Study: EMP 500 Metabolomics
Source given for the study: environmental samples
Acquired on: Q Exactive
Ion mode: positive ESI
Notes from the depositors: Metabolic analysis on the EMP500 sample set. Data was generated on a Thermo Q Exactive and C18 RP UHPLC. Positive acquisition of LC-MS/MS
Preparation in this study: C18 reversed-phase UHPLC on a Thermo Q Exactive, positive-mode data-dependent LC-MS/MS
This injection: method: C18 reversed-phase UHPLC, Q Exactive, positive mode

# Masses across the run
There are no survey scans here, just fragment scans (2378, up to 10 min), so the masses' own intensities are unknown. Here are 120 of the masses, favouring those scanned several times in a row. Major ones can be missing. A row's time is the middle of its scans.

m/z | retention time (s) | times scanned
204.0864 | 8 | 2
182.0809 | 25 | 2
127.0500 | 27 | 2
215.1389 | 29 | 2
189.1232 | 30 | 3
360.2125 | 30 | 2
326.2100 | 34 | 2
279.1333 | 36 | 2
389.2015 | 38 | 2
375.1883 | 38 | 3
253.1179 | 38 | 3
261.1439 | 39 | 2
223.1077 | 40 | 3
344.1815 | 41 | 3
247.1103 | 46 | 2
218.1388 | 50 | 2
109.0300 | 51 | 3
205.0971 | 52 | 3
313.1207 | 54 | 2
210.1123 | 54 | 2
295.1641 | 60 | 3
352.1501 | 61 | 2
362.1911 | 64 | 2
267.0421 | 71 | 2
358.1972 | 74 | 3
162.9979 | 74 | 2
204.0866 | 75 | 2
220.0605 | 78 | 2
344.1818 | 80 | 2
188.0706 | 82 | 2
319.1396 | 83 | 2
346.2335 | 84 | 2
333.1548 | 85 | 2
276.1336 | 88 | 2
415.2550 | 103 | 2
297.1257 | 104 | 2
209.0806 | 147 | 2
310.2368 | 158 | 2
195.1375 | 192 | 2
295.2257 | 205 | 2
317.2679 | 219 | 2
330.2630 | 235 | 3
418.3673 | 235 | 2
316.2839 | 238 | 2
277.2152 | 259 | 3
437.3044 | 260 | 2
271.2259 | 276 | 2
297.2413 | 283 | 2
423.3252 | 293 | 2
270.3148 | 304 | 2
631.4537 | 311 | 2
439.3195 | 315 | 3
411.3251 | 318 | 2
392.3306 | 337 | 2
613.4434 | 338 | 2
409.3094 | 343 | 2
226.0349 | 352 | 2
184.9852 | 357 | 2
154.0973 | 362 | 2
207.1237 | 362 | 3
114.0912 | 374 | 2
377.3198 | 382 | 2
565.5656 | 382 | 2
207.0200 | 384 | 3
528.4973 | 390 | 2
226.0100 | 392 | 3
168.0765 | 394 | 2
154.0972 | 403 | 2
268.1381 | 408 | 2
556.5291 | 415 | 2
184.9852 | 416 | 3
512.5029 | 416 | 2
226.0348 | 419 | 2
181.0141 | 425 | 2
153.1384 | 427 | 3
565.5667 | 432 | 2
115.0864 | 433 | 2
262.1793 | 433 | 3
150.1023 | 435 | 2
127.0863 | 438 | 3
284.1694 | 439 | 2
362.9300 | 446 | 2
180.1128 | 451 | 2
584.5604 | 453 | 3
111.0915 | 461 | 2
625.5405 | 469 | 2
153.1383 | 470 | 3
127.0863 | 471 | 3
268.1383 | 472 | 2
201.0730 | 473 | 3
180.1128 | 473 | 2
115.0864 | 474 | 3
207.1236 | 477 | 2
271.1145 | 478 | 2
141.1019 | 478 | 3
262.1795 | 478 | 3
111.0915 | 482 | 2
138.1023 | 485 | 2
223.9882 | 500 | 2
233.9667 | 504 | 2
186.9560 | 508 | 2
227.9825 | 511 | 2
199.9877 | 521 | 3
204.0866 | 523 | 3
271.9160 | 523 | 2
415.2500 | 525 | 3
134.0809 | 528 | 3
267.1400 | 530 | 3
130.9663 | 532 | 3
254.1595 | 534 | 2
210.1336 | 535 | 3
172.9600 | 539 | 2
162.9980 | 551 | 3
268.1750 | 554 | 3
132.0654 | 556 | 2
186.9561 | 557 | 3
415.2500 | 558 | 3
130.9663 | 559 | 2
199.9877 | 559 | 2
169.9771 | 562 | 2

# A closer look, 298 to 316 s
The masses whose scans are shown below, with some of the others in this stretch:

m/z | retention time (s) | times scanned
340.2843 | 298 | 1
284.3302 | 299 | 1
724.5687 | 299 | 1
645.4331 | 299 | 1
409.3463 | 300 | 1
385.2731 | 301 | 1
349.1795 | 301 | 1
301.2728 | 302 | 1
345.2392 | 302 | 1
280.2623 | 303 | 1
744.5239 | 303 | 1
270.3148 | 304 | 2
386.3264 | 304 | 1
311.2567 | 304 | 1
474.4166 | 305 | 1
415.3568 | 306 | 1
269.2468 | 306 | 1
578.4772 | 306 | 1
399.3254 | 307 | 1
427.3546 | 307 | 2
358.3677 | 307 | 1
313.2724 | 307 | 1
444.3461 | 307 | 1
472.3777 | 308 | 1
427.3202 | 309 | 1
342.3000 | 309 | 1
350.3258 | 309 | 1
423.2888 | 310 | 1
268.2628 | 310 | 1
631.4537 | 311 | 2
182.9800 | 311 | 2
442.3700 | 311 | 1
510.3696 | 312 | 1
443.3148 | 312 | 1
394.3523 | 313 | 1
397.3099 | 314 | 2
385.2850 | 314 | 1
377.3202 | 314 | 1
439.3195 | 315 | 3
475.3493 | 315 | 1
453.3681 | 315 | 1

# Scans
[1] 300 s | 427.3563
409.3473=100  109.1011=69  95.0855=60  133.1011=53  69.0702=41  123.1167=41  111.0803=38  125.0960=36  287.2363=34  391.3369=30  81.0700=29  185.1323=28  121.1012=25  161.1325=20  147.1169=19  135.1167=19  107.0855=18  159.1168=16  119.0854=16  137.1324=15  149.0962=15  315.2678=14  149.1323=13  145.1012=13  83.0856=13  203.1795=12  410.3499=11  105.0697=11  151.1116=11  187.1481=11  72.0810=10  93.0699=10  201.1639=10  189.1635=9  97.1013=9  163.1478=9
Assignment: The ion is C29H47O2+. Confidence 0.99.
Peak formulas, by exact mass: m/z 69.0702 C5H9+; m/z 81.0700 C6H9+; m/z 83.0856 C6H11+; m/z 93.0699 C7H9+; m/z 95.0855 C7H11+; m/z 97.1013 C7H13+; m/z 105.0697 C8H9+; m/z 107.0855 C8H11+; m/z 109.1011 C8H13+; m/z 111.0803 C7H11O+; m/z 119.0854 C9H11+; m/z 121.1012 C9H13+; m/z 123.1167 C9H15+; m/z 125.0960 C8H13O+; m/z 133.1011 C10H13+; m/z 135.1167 C10H15+; m/z 137.1324 C10H17+; m/z 145.1012 C11H13+; m/z 147.1169 C11H15+; m/z 149.0962 C10H13O+; m/z 149.1323 C11H17+; m/z 151.1116 C10H15O+; m/z 159.1168 C12H15+; m/z 161.1325 C12H17+; m/z 163.1478 C12H19+; m/z 185.1323 C14H17+; m/z 187.1481 C14H19+; m/z 189.1635 C14H21+; m/z 201.1639 C15H21+; m/z 203.1795 C15H23+; m/z 287.2363 C20H31O+; m/z 315.2678 C22H35O+; m/z 391.3369 C29H43+; m/z 409.3473 C29H45O+

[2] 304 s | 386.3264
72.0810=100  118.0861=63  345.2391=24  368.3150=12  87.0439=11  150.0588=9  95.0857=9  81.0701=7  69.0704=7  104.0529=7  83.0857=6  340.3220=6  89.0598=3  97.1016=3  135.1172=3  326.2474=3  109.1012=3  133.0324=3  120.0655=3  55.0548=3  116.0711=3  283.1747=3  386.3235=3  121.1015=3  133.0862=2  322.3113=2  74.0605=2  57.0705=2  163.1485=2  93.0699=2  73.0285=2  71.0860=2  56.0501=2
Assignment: The ion is C22H44NO4+. Confidence 1.00. Likely class: Carboxylic acids and derivatives.
Peak formulas, by exact mass: m/z 69.0704 C5H9+; m/z 72.0810 C4H10N+; m/z 81.0701 C6H9+; m/z 83.0857 C6H11+; m/z 87.0439 C4H7O2+; m/z 95.0857 C7H11+; m/z 118.0861 C5H12NO2+; m/z 340.3220 C21H42NO2+; m/z 368.3150 C22H42NO3+; m/z 386.3235 precursor

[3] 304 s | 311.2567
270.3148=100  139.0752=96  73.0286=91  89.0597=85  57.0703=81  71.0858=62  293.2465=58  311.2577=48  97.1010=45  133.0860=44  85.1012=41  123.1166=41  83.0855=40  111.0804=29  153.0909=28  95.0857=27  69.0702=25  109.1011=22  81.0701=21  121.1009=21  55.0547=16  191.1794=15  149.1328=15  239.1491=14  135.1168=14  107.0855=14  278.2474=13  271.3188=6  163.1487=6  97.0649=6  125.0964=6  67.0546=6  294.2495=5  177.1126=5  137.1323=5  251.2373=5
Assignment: Best ion formula, uncertain: C19H35O3+. A better scan would help confirm this. Confidence 0.84.
Peak formulas, by exact mass: m/z 55.0547 C4H7+; m/z 57.0703 C4H9+; m/z 67.0546 C5H7+; m/z 69.0702 C5H9+; m/z 71.0858 C5H11+; m/z 73.0286 C3H5O2+; m/z 81.0701 C6H9+; m/z 83.0855 C6H11+; m/z 85.1012 C6H13+; m/z 95.0857 C7H11+; m/z 97.0649 C6H9O+; m/z 97.1010 C7H13+; m/z 107.0855 C8H11+; m/z 109.1011 C8H13+; m/z 111.0804 C7H11O+; m/z 121.1009 C9H13+; m/z 123.1166 C9H15+; m/z 125.0964 C8H13O+; m/z 135.1168 C10H15+; m/z 137.1323 C10H17+; m/z 139.0752 C8H11O2+; m/z 149.1328 C11H17+; m/z 153.0909 C9H13O2+; m/z 163.1487 C12H19+; m/z 191.1794 C14H23+; m/z 251.2373 C17H31O+; m/z 293.2465 C19H33O2+; m/z 311.2577 precursor

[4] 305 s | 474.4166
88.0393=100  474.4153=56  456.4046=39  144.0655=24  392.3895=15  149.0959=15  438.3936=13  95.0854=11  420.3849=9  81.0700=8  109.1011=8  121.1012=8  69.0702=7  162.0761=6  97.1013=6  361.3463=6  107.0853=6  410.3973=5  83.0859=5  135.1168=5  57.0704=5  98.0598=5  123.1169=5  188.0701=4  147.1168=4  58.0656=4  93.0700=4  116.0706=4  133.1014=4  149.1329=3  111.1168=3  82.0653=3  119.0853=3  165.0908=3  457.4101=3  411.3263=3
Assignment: Candidate ion formulas, none certain: C27H56NO5+ 0.84. Top candidate: [M+H]+ of C27H55NO5. If C27H56NO5+: fragment formulas: 456.4046 C27H54NO4+, 438.3936 C27H52NO3+, 420.3849 C27H50NO2+, 410.3973 C26H52NO2+, 392.3895 C26H50NO+, 361.3463 C25H45O+, 162.0761 C6H12NO4+, 149.0959 C10H13O+, 144.0655 C6H10NO3+, 135.1168 C10H15+, 123.1169 C9H15+, 121.1012 C9H13+, 109.1011 C8H13+, 107.0853 C8H11+, 98.0598 C5H8NO+, 97.1013 C7H13+, 95.0854 C7H11+, 88.0393 C3H6NO2+, 83.0859 C6H11+, 81.0700 C6H9+, 69.0702 C5H9+, 57.0704 C4H9+.

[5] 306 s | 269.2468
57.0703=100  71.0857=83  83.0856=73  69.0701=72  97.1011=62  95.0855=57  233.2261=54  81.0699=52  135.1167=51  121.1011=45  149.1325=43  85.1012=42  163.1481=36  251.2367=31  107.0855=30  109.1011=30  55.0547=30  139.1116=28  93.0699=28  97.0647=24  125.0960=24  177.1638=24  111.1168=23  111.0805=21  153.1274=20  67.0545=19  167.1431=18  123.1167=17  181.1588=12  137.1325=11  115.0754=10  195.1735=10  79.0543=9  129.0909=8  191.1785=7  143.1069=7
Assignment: The ion is C17H33O2+. Confidence 1.00. Likely class: Fatty Acyls.
Candidates for C17H34O3 [M+H-H2O]+, with the chance of each: methyl 7-hydroxyhexadecanoate, CCCCCCCCCC(O)CCCCCC(=O)OC 0.07; methyl 10-hydroxyhexadecanoate, CCCCCCC(O)CCCCCCCCC(=O)OC 0.07; methyl 8-hydroxyhexadecanoate, CCCCCCCCC(O)CCCCCCC(=O)OC 0.06; methyl 6-hydroxyhexadecanoate, CCCCCCCCCCC(O)CCCCC(=O)OC 0.05; methyl 9-hydroxyhexadecanoate, CCCCCCCC(O)CCCCCCCC(=O)OC 0.03; none of these 0.72
Peak formulas, by exact mass: m/z 55.0547 C4H7+; m/z 57.0703 C4H9+; m/z 67.0545 C5H7+; m/z 69.0701 C5H9+; m/z 71.0857 C5H11+; m/z 79.0543 C6H7+; m/z 81.0699 C6H9+; m/z 83.0856 C6H11+; m/z 85.1012 C6H13+; m/z 93.0699 C7H9+; m/z 95.0855 C7H11+; m/z 97.0647 C6H9O+; m/z 97.1011 C7H13+; m/z 107.0855 C8H11+; m/z 109.1011 C8H13+; m/z 111.0805 C7H11O+; m/z 111.1168 C8H15+; m/z 115.0754 C6H11O2+; m/z 121.1011 C9H13+; m/z 123.1167 C9H15+; m/z 125.0960 C8H13O+; m/z 129.0909 C7H13O2+; m/z 135.1167 C10H15+; m/z 137.1325 C10H17+; m/z 139.1116 C9H15O+; m/z 143.1069 C8H15O2+; m/z 153.1274 C10H17O+; m/z 167.1431 C11H19O+; m/z 181.1588 C12H21O+; m/z 191.1785 C14H23+; m/z 195.1735 C13H23O+; m/z 233.2261 C17H29+; m/z 251.2367 C17H31O+

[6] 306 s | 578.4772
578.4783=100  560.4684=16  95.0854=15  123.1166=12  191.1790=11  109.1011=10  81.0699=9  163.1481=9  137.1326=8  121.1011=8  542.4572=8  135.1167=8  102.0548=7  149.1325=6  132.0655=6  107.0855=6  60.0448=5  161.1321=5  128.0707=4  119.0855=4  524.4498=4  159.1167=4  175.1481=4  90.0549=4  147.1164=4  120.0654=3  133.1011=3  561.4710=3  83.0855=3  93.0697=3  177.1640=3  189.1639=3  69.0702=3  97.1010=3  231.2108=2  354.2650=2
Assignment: Likely formula C35H63NO5 ([M+H]+, ion C35H64NO5+). Confidence 0.97.
Candidates for C35H63NO5 [M+H]+, with the chance of each: 35-Amino-30,31,32,33,34-bacteriohopanepentol, CC(C(O)C(O)C(O)C(O)C(O)CN)C1CCC2(C)C1CCC1(C)C2CCC2C3(C)CCCC(C)(C)C3CCC21C 0.07; CC1(C)CCCC2(C)C1CCC1(C)C2CCC2C3(C)CCC(C(CO)CC(O)C(O)C(O)C(O)CN)C3CCC21C 0.03; none of these 0.90
Peak formulas, by exact mass: m/z 60.0448 C2H6NO+; m/z 69.0702 C5H9+; m/z 81.0699 C6H9+; m/z 83.0855 C6H11+; m/z 90.0549 C3H8NO2+; m/z 93.0697 C7H9+; m/z 95.0854 C7H11+; m/z 97.1010 C7H13+; m/z 102.0548 C4H8NO2+; m/z 107.0855 C8H11+; m/z 109.1011 C8H13+; m/z 119.0855 C9H11+; m/z 120.0654 C4H10NO3+; m/z 121.1011 C9H13+; m/z 123.1166 C9H15+; m/z 128.0707 C6H10NO2+; m/z 132.0655 C5H10NO3+; m/z 133.1011 C10H13+; m/z 135.1167 C10H15+; m/z 137.1326 C10H17+; m/z 147.1164 C11H15+; m/z 149.1325 C11H17+; m/z 159.1167 C12H15+; m/z 161.1321 C12H17+; m/z 163.1481 C12H19+; m/z 175.1481 C13H19+; m/z 177.1640 C13H21+; m/z 189.1639 C14H21+; m/z 191.1790 C14H23+; m/z 231.2108 C17H27+; m/z 354.2650 C20H36NO4+; m/z 542.4572 C35H60NO3+; m/z 560.4684 C35H62NO4+; m/z 578.4783 precursor

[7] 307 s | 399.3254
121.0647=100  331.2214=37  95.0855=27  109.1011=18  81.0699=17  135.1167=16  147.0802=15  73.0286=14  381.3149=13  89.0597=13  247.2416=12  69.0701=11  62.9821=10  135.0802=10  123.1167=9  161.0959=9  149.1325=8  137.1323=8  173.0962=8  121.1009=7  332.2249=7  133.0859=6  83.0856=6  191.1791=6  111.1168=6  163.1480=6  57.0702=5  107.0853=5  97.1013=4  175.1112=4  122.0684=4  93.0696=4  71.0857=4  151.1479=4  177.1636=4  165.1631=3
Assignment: Tentatively CC(C)CCCC(C)(O)C1CCC2C3CCC4=CC(=O)C=CC4(C)C3CCC21C or a related isomer (C27H42O2, [M+H]+). Confidence 0.50. Likely class: Steroids and steroid derivatives.
Candidates for C27H42O2 [M+H]+, with the chance of each: CC(C)CCCC(C)(O)C1CCC2C3CCC4=CC(=O)C=CC4(C)C3CCC21C 0.18; 25-hydroxycholest-1,4-dien-3-one, CC(CCCC(C)(C)O)C1CCC2C3CCC4=CC(=O)C=CC4(C)C3CCC12C 0.06; none of these 0.76
Peak formulas, by exact mass: m/z 57.0702 C4H9+; m/z 69.0701 C5H9+; m/z 73.0286 C3H5O2+; m/z 81.0699 C6H9+; m/z 83.0856 C6H11+; m/z 95.0855 C7H11+; m/z 97.1013 C7H13+; m/z 107.0853 C8H11+; m/z 109.1011 C8H13+; m/z 111.1168 C8H15+; m/z 121.0647 C8H9O+; m/z 121.1009 C9H13+; m/z 123.1167 C9H15+; m/z 135.0802 C9H11O+; m/z 135.1167 C10H15+; m/z 137.1323 C10H17+; m/z 147.0802 C10H11O+; m/z 149.1325 C11H17+; m/z 161.0959 C11H13O+; m/z 163.1480 C12H19+; m/z 173.0962 C12H13O+; m/z 191.1791 C14H23+; m/z 247.2416 C18H31+; m/z 381.3149 C27H41O+

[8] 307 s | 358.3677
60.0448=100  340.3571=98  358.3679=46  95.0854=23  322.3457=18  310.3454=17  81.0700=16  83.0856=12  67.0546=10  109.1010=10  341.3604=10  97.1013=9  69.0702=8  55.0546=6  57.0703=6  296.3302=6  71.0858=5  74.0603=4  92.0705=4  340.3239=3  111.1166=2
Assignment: Likely formula C22H47NO2 ([M+H]+, ion C22H48NO2+). Confidence 0.99.
Peak formulas, by exact mass: m/z 55.0546 C4H7+; m/z 57.0703 C4H9+; m/z 60.0448 C2H6NO+; m/z 67.0546 C5H7+; m/z 69.0702 C5H9+; m/z 71.0858 C5H11+; m/z 81.0700 C6H9+; m/z 83.0856 C6H11+; m/z 95.0854 C7H11+; m/z 97.1013 C7H13+; m/z 109.1010 C8H13+; m/z 296.3302 C20H42N+; m/z 310.3454 C21H44N+; m/z 322.3457 C22H44N+; m/z 340.3571 C22H46NO+; m/z 358.3679 precursor

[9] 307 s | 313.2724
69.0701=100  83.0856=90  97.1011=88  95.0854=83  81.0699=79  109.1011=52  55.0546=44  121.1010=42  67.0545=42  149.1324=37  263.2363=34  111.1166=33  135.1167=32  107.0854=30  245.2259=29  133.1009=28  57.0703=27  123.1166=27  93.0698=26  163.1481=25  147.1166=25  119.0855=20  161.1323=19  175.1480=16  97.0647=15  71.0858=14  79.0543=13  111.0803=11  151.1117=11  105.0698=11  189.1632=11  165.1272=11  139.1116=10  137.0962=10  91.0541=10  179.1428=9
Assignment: The ion is C19H37O3+. Confidence 1.00. Likely class: Fatty Acyls.
Peak formulas, by exact mass: m/z 55.0546 C4H7+; m/z 57.0703 C4H9+; m/z 67.0545 C5H7+; m/z 69.0701 C5H9+; m/z 71.0858 C5H11+; m/z 79.0543 C6H7+; m/z 81.0699 C6H9+; m/z 83.0856 C6H11+; m/z 91.0541 C7H7+; m/z 93.0698 C7H9+; m/z 95.0854 C7H11+; m/z 97.0647 C6H9O+; m/z 97.1011 C7H13+; m/z 105.0698 C8H9+; m/z 107.0854 C8H11+; m/z 109.1011 C8H13+; m/z 111.0803 C7H11O+; m/z 111.1166 C8H15+; m/z 119.0855 C9H11+; m/z 121.1010 C9H13+; m/z 123.1166 C9H15+; m/z 133.1009 C10H13+; m/z 135.1167 C10H15+; m/z 137.0962 C9H13O+; m/z 139.1116 C9H15O+; m/z 147.1166 C11H15+; m/z 149.1324 C11H17+; m/z 151.1117 C10H15O+; m/z 161.1323 C12H17+; m/z 163.1481 C12H19+; m/z 165.1272 C11H17O+; m/z 245.2259 C18H29+; m/z 263.2363 C18H31O+

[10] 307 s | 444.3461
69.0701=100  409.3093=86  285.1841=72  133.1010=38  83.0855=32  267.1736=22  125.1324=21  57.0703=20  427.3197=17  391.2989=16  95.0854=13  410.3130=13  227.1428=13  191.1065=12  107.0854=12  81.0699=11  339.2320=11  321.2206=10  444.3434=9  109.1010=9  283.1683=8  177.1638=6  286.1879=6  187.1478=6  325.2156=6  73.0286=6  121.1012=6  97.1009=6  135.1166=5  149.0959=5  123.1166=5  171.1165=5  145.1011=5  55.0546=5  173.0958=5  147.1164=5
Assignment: The ion is C28H46NO3+. Confidence 1.00.
Peak formulas, by exact mass: m/z 55.0546 C4H7+; m/z 57.0703 C4H9+; m/z 69.0701 C5H9+; m/z 73.0286 C3H5O2+; m/z 81.0699 C6H9+; m/z 83.0855 C6H11+; m/z 95.0854 C7H11+; m/z 97.1009 C7H13+; m/z 107.0854 C8H11+; m/z 109.1010 C8H13+; m/z 121.1012 C9H13+; m/z 123.1166 C9H15+; m/z 125.1324 C9H17+; m/z 133.1010 C10H13+; m/z 135.1166 C10H15+; m/z 145.1011 C11H13+; m/z 147.1164 C11H15+; m/z 149.0959 C10H13O+; m/z 171.1165 C13H15+; m/z 173.0958 C12H13O+; m/z 177.1638 C13H21+; m/z 187.1478 C14H19+; m/z 191.1065 C12H15O2+; m/z 227.1428 C16H19O+; m/z 285.1841 C19H25O2+; m/z 391.2989 C28H39O+; m/z 409.3093 C28H41O2+; m/z 427.3197 C28H43O3+; m/z 444.3434 precursor

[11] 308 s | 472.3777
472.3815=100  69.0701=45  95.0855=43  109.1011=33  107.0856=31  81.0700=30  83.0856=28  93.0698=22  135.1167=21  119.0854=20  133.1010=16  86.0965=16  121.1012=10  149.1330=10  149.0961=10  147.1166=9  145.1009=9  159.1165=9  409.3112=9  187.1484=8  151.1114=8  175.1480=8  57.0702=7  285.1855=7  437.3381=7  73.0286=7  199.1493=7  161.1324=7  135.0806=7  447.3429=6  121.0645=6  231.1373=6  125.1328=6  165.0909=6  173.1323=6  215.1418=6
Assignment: The ion is C30H50NO3+. Confidence 1.00.
Peak formulas, by exact mass: m/z 57.0702 C4H9+; m/z 69.0701 C5H9+; m/z 73.0286 C3H5O2+; m/z 81.0700 C6H9+; m/z 83.0856 C6H11+; m/z 93.0698 C7H9+; m/z 95.0855 C7H11+; m/z 107.0856 C8H11+; m/z 109.1011 C8H13+; m/z 119.0854 C9H11+; m/z 121.0645 C8H9O+; m/z 121.1012 C9H13+; m/z 125.1328 C9H17+; m/z 133.1010 C10H13+; m/z 135.0806 C9H11O+; m/z 135.1167 C10H15+; m/z 145.1009 C11H13+; m/z 147.1166 C11H15+; m/z 149.0961 C10H13O+; m/z 149.1330 C11H17+; m/z 151.1114 C10H15O+; m/z 159.1165 C12H15+; m/z 161.1324 C12H17+; m/z 165.0909 C10H13O2+; m/z 173.1323 C13H17+; m/z 175.1480 C13H19+; m/z 187.1484 C14H19+; m/z 215.1418 C15H19O+; m/z 231.1373 C15H19O2+; m/z 285.1855 C19H25O2+; m/z 409.3112 C28H41O2+; m/z 472.3815 precursor

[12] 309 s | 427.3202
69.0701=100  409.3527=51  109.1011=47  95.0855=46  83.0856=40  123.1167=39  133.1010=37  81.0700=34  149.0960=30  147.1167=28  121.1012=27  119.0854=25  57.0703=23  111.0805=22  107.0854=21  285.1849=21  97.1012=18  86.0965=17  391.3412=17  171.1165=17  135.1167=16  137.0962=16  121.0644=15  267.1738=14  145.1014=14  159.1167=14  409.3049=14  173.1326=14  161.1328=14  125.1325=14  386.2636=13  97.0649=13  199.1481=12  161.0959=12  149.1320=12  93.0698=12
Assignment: Fragments with one fitting formula: 173.1326 C13H17+, 171.1165 C13H15+, 161.1328 C12H17+, 159.1167 C12H15+, 149.1320 C11H17+, 147.1167 C11H15+, 145.1014 C11H13+, 137.0962 C9H13O+, 135.1167 C10H15+, 133.1010 C10H13+, 125.1325 C9H17+, 123.1167 C9H15+, 121.1012 C9H13+, 119.0854 C9H11+, 109.1011 C8H13+, 107.0854 C8H11+, 97.1012 C7H13+, 95.0855 C7H11+, 93.0698 C7H9+, 86.0965 C5H12N+, 83.0856 C6H11+, 81.0700 C6H9+, 69.0701 C5H9+, 57.0703 C4H9+. Often a marker: 86.0965 (leucine or isoleucine immonium); isomers are possible.

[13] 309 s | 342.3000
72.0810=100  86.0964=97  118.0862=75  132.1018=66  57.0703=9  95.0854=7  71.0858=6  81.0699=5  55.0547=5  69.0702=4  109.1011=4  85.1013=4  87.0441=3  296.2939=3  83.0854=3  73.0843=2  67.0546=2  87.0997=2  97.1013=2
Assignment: [M+H]+ of C20H39NO3; probably Leu-C14:0, CCCCCCCCCCCCCC(=O)NC(CC(C)C)C(=O)O or a near isomer. Confidence 0.72. Likely class: Carboxylic acids and derivatives.
Peak formulas, by exact mass: m/z 55.0547 C4H7+; m/z 57.0703 C4H9+; m/z 69.0702 C5H9+; m/z 71.0858 C5H11+; m/z 72.0810 C4H10N+; m/z 81.0699 C6H9+; m/z 86.0964 C5H12N+; m/z 95.0854 C7H11+; m/z 109.1011 C8H13+; m/z 118.0862 C5H12NO2+; m/z 132.1018 C6H14NO2+

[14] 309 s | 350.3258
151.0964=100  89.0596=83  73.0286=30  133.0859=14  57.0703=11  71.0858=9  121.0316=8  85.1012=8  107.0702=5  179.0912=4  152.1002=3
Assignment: Tentatively 2-[2-(2-tridecoxyethoxy)ethoxy]ethanol, CCCCCCCCCCCCCOCCOCCOCCO or a related isomer (C19H40O4, [M+NH4]+). Confidence 0.64. Likely class: Organooxygen compounds.
Peak formulas, by exact mass: m/z 57.0703 C4H9+; m/z 71.0858 C5H11+; m/z 73.0286 C3H5O2+; m/z 85.1012 C6H13+; m/z 107.0702 C4H11O3+; m/z 151.0964 C6H15O4+

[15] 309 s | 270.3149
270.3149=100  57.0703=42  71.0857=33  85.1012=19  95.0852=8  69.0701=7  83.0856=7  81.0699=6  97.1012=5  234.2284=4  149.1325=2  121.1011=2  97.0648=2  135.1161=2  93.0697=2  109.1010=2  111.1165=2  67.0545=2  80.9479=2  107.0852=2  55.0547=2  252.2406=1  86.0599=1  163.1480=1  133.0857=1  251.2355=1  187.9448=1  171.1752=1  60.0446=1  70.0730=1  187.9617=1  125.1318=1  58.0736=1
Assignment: The ion is C18H40N+. Confidence 1.00. Likely class: Organonitrogen compounds.
Peak formulas, by exact mass: m/z 57.0703 C4H9+; m/z 69.0701 C5H9+; m/z 71.0857 C5H11+; m/z 83.0856 C6H11+; m/z 85.1012 C6H13+; m/z 97.1012 C7H13+; m/z 111.1165 C8H15+; m/z 270.3149 precursor

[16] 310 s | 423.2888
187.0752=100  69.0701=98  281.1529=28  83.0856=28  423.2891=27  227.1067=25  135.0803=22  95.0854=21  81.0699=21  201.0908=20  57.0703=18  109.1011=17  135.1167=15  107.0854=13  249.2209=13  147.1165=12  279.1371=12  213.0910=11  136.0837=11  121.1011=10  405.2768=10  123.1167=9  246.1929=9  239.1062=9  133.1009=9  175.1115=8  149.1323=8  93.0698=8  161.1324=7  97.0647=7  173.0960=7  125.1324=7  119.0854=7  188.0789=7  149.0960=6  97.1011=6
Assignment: Best ion formula, uncertain: C28H39O3+. Confidence 0.87.
Peak formulas, by exact mass: m/z 57.0703 C4H9+; m/z 69.0701 C5H9+; m/z 81.0699 C6H9+; m/z 83.0856 C6H11+; m/z 93.0698 C7H9+; m/z 95.0854 C7H11+; m/z 97.0647 C6H9O+; m/z 97.1011 C7H13+; m/z 107.0854 C8H11+; m/z 109.1011 C8H13+; m/z 119.0854 C9H11+; m/z 121.1011 C9H13+; m/z 123.1167 C9H15+; m/z 125.1324 C9H17+; m/z 133.1009 C10H13+; m/z 135.0803 C9H11O+; m/z 135.1167 C10H15+; m/z 147.1165 C11H15+; m/z 149.0960 C10H13O+; m/z 149.1323 C11H17+; m/z 161.1324 C12H17+; m/z 173.0960 C12H13O+; m/z 175.1115 C12H15O+; m/z 187.0752 C12H11O2+; m/z 201.0908 C13H13O2+; m/z 213.0910 C14H13O2+; m/z 227.1067 C15H15O2+; m/z 239.1062 C16H15O2+; m/z 249.2209 C17H29O+; m/z 279.1371 C19H19O2+; m/z 281.1529 C19H21O2+; m/z 405.2768 C28H37O2+; m/z 423.2891 precursor

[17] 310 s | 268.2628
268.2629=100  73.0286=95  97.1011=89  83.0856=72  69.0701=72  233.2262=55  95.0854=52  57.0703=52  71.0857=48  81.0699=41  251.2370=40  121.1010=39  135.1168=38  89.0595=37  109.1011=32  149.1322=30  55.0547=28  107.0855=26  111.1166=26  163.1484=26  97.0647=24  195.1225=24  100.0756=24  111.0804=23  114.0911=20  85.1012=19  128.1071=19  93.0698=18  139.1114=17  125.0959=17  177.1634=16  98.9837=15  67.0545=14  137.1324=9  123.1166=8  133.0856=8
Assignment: The ion is C17H34NO+. Confidence 0.94.
Peak formulas, by exact mass: m/z 55.0547 C4H7+; m/z 57.0703 C4H9+; m/z 67.0545 C5H7+; m/z 69.0701 C5H9+; m/z 71.0857 C5H11+; m/z 81.0699 C6H9+; m/z 83.0856 C6H11+; m/z 85.1012 C6H13+; m/z 93.0698 C7H9+; m/z 95.0854 C7H11+; m/z 97.0647 C6H9O+; m/z 97.1011 C7H13+; m/z 100.0756 C5H10NO+; m/z 107.0855 C8H11+; m/z 109.1011 C8H13+; m/z 111.0804 C7H11O+; m/z 111.1166 C8H15+; m/z 114.0911 C6H12NO+; m/z 121.1010 C9H13+; m/z 123.1166 C9H15+; m/z 125.0959 C8H13O+; m/z 128.1071 C7H14NO+; m/z 135.1168 C10H15+; m/z 137.1324 C10H17+; m/z 139.1114 C9H15O+; m/z 233.2262 C17H29+; m/z 251.2370 C17H31O+; m/z 268.2629 precursor

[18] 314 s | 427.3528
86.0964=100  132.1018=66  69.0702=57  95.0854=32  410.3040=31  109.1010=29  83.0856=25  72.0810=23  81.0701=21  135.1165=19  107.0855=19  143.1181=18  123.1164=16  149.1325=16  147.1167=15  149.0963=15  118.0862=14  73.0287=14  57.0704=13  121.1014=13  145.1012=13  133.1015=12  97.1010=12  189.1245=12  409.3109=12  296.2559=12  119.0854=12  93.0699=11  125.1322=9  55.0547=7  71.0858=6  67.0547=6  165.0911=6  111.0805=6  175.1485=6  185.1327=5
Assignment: Likely formula C24H46N2O4 ([M+H]+, ion C24H47N2O4+). Confidence 0.78. Likely class: Carboxylic acids and derivatives.
Candidates for C24H46N2O4 [M+H]+, with the chance of each: CCCCCCCCCCCCCCCC(=O)NCC(=O)NC(CC(C)C)C(=O)O (in silico) 0.11; none of these 0.89
Peak formulas, by exact mass: m/z 55.0547 C4H7+; m/z 57.0704 C4H9+; m/z 67.0547 C5H7+; m/z 69.0702 C5H9+; m/z 71.0858 C5H11+; m/z 72.0810 C4H10N+; m/z 73.0287 C3H5O2+; m/z 81.0701 C6H9+; m/z 83.0856 C6H11+; m/z 86.0964 C5H12N+; m/z 93.0699 C7H9+; m/z 95.0854 C7H11+; m/z 97.1010 C7H13+; m/z 107.0855 C8H11+; m/z 109.1010 C8H13+; m/z 111.0805 C7H11O+; m/z 118.0862 C5H12NO2+; m/z 119.0854 C9H11+; m/z 121.1014 C9H13+; m/z 123.1164 C9H15+; m/z 125.1322 C9H17+; m/z 132.1018 C6H14NO2+; m/z 133.1015 C10H13+; m/z 135.1165 C10H15+; m/z 143.1181 C7H15N2O+; m/z 145.1012 C11H13+; m/z 147.1167 C11H15+; m/z 149.0963 C10H13O+; m/z 149.1325 C11H17+; m/z 165.0911 C10H13O2+; m/z 175.1485 C13H19+; m/z 185.1327 C14H17+

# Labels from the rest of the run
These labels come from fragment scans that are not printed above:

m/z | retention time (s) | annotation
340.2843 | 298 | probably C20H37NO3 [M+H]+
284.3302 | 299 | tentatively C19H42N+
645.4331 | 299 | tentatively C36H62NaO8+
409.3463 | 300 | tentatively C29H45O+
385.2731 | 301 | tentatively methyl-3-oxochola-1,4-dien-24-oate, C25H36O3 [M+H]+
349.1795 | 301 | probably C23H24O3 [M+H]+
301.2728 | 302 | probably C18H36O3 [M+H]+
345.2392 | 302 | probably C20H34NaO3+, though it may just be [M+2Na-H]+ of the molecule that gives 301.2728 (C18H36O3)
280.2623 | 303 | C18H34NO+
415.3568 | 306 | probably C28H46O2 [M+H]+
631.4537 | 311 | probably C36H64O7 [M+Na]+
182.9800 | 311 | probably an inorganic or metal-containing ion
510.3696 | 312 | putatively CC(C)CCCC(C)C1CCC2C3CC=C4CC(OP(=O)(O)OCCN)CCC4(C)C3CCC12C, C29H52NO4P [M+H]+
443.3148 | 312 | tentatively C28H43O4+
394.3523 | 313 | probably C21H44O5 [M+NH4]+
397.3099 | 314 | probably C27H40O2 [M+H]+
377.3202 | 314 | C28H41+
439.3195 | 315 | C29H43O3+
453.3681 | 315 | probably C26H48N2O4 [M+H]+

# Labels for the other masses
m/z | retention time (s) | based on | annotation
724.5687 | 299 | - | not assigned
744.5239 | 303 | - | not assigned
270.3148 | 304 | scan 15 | C18H40N+
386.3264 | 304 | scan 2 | C22H44NO4+
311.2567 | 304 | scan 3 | tentatively C19H35O3+
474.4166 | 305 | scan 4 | not assigned
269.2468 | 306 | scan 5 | C17H33O2+
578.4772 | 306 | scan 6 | probably C35H63NO5 [M+H]+
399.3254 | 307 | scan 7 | tentatively CC(C)CCCC(C)(O)C1CCC2C3CCC4=CC(=O)C=CC4(C)C3CCC21C or an isomer, C27H42O2 [M+H]+
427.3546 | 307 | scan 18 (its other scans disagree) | probably C24H46N2O4 [M+H]+
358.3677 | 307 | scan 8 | probably C22H47NO2 [M+H]+
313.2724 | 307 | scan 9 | C19H37O3+
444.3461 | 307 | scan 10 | C28H46NO3+
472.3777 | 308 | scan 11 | C30H50NO3+
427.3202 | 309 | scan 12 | not assigned
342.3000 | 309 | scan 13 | likely Leu-C14:0 or an isomer, C20H39NO3 [M+H]+
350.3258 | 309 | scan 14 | tentatively 2-[2-(2-tridecoxyethoxy)ethoxy]ethanol or an isomer, C19H40O4 [M+NH4]+, usually a lab contaminant
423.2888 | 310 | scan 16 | tentatively C28H39O3+
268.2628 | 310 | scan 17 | C17H34NO+
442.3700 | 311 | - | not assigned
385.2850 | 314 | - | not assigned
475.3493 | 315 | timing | probably [M+Na]+ of the molecule that gives 453.3681 (C26H48N2O4)

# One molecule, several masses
- At 315 s, 2 masses probably come from one molecule, C26H48N2O4: 453.3681 [M+H]+ and 475.3493 [M+Na]+.